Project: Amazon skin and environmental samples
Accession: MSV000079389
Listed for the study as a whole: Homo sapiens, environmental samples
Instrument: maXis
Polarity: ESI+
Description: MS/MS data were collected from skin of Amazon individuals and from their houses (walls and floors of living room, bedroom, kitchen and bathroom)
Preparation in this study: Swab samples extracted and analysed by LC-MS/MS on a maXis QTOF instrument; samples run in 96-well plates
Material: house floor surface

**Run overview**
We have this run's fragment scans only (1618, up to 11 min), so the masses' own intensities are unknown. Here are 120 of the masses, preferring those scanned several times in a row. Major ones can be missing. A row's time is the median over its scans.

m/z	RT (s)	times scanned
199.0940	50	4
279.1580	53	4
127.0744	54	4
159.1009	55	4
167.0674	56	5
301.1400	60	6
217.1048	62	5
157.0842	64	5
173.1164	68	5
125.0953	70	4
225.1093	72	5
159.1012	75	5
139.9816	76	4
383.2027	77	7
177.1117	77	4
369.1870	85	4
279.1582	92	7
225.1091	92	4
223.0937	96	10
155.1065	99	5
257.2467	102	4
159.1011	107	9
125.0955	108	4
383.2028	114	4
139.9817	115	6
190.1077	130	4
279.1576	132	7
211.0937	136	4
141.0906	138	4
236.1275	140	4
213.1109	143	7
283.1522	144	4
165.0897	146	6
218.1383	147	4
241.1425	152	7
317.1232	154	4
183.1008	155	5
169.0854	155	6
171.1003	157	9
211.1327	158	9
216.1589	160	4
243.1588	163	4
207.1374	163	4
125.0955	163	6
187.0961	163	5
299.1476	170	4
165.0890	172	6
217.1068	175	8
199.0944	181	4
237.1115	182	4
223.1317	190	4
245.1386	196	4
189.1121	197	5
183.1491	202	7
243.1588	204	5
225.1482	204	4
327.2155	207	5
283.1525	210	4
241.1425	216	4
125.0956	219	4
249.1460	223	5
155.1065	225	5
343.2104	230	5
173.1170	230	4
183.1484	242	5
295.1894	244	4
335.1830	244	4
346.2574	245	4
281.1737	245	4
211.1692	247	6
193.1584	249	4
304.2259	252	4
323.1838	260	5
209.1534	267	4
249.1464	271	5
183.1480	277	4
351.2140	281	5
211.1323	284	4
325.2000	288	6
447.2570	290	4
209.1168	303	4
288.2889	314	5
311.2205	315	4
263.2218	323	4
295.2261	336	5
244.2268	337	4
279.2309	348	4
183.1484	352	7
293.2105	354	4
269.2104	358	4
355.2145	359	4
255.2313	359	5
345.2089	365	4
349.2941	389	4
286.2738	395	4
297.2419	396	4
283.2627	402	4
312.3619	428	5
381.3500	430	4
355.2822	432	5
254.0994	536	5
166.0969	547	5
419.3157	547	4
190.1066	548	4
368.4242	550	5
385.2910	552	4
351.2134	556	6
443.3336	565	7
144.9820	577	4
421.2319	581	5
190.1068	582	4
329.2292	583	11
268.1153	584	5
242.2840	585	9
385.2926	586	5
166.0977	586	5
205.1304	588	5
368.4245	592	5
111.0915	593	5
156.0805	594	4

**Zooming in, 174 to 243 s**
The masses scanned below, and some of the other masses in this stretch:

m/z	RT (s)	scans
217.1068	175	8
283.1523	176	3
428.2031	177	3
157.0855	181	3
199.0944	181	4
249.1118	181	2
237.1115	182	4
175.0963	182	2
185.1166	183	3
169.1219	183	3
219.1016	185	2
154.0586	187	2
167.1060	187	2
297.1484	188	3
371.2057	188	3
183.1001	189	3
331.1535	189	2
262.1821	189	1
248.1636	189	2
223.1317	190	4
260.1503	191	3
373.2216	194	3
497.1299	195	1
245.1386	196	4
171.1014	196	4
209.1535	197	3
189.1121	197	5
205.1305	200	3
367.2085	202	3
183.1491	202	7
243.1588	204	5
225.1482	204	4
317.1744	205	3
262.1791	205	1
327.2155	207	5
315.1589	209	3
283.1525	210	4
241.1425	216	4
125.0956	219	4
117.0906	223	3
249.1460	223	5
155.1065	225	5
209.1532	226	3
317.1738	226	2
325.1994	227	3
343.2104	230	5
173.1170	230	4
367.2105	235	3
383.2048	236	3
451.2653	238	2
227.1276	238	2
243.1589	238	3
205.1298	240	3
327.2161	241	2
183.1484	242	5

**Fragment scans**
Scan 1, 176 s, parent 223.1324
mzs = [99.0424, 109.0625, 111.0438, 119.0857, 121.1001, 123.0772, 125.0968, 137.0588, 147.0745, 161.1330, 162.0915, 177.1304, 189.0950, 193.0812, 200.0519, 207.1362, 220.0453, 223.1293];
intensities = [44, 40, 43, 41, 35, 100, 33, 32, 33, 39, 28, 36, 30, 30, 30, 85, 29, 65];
By mass alone: 161.1330 C12H17+, 125.0968 C8H13O+, 119.0857 C9H11+.

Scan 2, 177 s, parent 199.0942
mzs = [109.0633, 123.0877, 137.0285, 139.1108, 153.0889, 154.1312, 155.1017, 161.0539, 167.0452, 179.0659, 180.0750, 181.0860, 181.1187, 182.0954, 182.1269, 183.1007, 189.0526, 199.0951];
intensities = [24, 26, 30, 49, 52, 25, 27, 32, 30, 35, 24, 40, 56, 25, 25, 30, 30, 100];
Best ion formula, uncertain: C8H16NaO4+. This ion alone may not settle the call.

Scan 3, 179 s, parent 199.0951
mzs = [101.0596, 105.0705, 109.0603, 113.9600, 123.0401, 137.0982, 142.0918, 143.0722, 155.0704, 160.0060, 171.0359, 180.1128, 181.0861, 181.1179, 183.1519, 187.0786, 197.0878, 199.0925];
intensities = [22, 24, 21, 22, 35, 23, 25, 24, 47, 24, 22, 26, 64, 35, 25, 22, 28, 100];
No confident match or formula.

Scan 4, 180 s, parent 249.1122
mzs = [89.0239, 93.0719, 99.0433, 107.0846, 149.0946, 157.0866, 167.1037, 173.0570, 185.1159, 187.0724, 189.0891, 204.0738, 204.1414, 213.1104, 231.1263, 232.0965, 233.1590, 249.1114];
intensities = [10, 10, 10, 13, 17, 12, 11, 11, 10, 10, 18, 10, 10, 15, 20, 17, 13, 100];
Best ion formula, uncertain: C14H17O4+.

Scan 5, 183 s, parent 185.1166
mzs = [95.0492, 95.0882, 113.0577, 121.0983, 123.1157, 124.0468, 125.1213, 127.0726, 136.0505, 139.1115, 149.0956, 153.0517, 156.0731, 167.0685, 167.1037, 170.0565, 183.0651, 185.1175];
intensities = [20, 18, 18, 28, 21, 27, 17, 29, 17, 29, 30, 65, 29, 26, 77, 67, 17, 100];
Composition C10H17O3+; not identified further. This scan alone may not settle the call. Much of the strong signal is not assigned to this ion.

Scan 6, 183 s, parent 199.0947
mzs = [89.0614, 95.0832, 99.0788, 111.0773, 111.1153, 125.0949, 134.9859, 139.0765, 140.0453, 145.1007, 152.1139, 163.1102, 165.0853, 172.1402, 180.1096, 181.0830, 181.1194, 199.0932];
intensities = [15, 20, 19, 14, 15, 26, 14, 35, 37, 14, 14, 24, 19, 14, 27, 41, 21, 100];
Best ion formula, uncertain: C8H16NaO4+. This ion alone may not settle the call.

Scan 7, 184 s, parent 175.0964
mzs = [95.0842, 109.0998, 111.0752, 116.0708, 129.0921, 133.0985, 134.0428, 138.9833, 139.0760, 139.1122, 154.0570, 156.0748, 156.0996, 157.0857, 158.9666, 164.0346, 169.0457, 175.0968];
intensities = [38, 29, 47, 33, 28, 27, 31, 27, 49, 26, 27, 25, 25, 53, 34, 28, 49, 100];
Ion C8H15O4+, likely [M+H]+ of C8H14O4; structure open. Much of the strong signal is not assigned to this ion.

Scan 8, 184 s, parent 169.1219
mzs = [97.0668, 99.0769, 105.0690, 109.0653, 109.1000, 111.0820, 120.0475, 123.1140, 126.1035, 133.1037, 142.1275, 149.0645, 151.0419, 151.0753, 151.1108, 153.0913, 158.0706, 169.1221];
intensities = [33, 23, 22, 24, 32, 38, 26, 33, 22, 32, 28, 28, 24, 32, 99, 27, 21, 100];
Ion C10H17O2+, likely [M+H]+ of C10H16O2; structure open.

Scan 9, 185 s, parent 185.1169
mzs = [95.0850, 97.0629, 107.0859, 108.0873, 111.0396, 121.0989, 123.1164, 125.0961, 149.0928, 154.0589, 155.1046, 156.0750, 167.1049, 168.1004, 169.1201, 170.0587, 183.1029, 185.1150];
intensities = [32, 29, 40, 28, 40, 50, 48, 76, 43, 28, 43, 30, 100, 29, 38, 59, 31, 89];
Losses from the precursor: C2H4O2 to 125.0961. By mass alone: 123.1164 C9H15+, 107.0859 C8H11+, 95.0850 C7H11+.

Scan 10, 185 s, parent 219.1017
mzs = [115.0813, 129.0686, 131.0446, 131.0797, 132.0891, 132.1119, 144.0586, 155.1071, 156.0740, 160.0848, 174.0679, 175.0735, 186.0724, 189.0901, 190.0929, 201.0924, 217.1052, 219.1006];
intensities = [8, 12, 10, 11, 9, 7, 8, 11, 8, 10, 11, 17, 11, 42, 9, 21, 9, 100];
Composition C13H15O3+; not identified further.

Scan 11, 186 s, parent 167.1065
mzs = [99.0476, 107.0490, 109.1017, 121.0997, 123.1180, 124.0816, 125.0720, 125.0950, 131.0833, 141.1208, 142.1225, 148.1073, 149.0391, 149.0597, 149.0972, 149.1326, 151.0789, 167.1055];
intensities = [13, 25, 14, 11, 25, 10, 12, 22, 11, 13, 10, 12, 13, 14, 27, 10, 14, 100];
Composition C10H15O2+; not identified further.

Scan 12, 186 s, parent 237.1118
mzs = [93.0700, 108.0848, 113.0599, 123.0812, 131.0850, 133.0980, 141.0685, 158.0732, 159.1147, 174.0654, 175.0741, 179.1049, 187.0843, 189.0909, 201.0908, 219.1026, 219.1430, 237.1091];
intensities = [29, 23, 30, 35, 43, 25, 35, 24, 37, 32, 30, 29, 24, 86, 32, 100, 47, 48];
Composition C13H17O4+; not identified further.

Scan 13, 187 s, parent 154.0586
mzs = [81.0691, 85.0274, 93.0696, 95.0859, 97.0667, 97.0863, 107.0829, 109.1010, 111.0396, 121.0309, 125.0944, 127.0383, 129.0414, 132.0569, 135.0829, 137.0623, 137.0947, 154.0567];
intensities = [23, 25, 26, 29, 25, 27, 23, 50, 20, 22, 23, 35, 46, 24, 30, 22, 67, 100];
Unassigned.

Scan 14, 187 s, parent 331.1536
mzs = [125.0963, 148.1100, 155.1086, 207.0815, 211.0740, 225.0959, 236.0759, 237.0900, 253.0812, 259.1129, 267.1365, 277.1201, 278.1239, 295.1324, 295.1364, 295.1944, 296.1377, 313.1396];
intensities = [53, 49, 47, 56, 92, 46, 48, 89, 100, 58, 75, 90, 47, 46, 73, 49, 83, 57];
Ion C19H23O5+, likely [M+H]+ of C19H22O5; structure open. Much of the strong signal is not assigned to this ion.

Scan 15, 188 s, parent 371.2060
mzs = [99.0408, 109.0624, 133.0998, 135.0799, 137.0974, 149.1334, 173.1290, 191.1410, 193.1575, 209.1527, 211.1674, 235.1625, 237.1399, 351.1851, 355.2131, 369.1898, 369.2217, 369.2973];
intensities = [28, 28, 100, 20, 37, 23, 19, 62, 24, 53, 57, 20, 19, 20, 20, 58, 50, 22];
Composition C19H31O7+; not identified further. This scan alone may not settle the call.

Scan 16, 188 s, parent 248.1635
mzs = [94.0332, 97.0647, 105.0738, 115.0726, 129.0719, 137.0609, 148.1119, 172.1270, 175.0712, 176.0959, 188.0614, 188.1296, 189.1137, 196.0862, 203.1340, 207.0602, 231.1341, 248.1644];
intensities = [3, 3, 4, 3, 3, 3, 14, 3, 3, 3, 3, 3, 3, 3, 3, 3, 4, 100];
By mass alone: 148.1119 C10H14N+.

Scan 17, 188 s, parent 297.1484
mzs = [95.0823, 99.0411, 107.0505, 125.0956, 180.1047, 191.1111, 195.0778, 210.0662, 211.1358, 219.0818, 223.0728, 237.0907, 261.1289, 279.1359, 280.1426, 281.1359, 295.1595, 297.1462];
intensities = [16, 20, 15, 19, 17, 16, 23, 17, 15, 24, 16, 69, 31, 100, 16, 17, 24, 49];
Best ion formula, uncertain: C19H21O3+.

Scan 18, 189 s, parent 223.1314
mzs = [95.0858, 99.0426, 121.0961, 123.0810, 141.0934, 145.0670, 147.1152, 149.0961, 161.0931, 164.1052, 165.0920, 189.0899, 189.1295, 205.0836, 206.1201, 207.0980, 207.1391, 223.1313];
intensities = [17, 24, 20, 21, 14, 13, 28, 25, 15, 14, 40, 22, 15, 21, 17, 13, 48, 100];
By mass alone: 165.0920 C10H13O2+, 95.0858 C7H11+.

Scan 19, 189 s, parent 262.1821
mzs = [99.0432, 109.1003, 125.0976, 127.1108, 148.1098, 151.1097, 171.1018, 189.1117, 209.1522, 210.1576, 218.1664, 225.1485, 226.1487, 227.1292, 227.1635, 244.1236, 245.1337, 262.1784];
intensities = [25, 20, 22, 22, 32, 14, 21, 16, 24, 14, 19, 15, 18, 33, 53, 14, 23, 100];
No annotation.

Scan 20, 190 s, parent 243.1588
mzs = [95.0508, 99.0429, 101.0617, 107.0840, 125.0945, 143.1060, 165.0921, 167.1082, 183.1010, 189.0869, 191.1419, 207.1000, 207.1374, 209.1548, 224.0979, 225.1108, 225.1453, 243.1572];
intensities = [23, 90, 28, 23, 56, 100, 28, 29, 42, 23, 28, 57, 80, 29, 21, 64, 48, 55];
Losses from the precursor: 2 H2O to 207.1374.

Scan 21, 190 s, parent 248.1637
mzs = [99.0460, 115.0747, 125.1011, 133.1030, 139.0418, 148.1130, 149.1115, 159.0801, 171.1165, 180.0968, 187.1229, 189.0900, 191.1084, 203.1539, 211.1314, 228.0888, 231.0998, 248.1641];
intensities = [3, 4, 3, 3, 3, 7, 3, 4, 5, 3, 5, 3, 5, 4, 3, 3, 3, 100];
Best ion formula, uncertain: C15H22NO2+.

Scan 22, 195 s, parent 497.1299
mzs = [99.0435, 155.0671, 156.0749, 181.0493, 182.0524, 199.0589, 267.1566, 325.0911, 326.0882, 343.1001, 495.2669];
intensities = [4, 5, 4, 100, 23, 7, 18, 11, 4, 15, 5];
Best ion formula, uncertain: C22H25O13+. This scan alone may not settle the call.
Fragment ions:
99.0435 C5H7O2+
181.0493 C9H9O4+
199.0589 C9H11O5+
325.0911 C15H17O8+ loss of C7H8O5
343.1001 C15H19O9+ loss of C7H6O4
Ranked candidates for C22H24O13 [M+H]+:
COc1cc(C(=O)OCC2OC(Oc3ccc(O)c(C(=O)O)c3)C(O)C(O)C2O)cc(OC)c1O 0.09
COc1cc(C(=O)OCC2OC(Oc3cc(C(=O)O)ccc3O)C(O)C(O)C2O)cc(OC)c1O 0.04
not listed 0.87

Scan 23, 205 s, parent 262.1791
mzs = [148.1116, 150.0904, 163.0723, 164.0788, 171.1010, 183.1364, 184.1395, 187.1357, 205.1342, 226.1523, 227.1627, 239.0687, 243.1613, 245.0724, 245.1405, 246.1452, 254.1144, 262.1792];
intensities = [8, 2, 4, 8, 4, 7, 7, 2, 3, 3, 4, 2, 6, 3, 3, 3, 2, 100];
By mass alone: 148.1116 C10H14N+.

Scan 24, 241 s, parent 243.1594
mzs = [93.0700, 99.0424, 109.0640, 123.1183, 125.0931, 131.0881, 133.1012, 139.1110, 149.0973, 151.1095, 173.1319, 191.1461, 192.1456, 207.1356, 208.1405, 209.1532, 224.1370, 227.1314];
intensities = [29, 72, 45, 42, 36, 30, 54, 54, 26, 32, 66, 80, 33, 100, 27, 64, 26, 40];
Best ion formula, uncertain: C13H23O4+. This scan alone may not settle the call.

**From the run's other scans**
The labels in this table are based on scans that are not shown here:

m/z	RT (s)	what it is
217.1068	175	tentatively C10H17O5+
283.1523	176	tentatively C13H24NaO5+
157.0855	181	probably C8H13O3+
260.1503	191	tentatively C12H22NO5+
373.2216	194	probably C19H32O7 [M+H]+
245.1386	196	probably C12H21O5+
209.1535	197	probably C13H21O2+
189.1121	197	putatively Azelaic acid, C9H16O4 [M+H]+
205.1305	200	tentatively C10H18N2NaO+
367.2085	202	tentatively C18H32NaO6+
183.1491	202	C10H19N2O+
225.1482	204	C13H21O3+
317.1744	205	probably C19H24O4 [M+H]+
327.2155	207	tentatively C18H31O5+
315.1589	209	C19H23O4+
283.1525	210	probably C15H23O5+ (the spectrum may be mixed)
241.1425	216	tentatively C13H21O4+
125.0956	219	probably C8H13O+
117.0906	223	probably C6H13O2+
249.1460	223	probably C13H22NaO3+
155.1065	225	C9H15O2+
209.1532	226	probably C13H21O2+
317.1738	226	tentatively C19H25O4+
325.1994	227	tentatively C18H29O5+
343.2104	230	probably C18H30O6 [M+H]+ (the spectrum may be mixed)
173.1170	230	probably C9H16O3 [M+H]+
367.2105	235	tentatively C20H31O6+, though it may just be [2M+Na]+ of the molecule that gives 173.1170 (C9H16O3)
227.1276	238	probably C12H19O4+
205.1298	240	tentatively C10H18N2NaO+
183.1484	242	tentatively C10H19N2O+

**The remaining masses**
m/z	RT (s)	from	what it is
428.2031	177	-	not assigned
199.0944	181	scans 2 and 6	tentatively C8H16NaO4+
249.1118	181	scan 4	tentatively C14H17O4+
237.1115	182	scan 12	probably C13H17O4+
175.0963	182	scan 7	probably C8H14O4 [M+H]+ (the spectrum may be mixed)
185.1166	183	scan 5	probably C10H17O3+ (the spectrum may be mixed)
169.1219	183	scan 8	probably C10H16O2 [M+H]+
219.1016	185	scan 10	probably C13H15O3+
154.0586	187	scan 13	not assigned
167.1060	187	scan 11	probably C10H15O2+
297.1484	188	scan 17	tentatively C19H21O3+
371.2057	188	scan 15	probably C19H31O7+
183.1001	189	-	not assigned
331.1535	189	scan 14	probably C19H22O5 [M+H]+ (the spectrum may be mixed)
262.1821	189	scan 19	not assigned
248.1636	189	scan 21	tentatively C15H22NO2+
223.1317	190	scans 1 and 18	not assigned
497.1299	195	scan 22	tentatively C22H25O13+
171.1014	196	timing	probably [M+H-H2O]+ of the molecule that gives 189.1121 (putatively Azelaic acid)
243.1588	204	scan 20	not assigned
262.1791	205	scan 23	not assigned
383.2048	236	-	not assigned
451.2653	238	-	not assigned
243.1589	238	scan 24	tentatively C13H23O4+
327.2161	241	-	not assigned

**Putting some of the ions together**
- At 197 s, 2 masses probably come from one molecule, putatively Azelaic acid (C9H16O4): 189.1121 [M+H]+ and 171.1014 [M+H-H2O]+.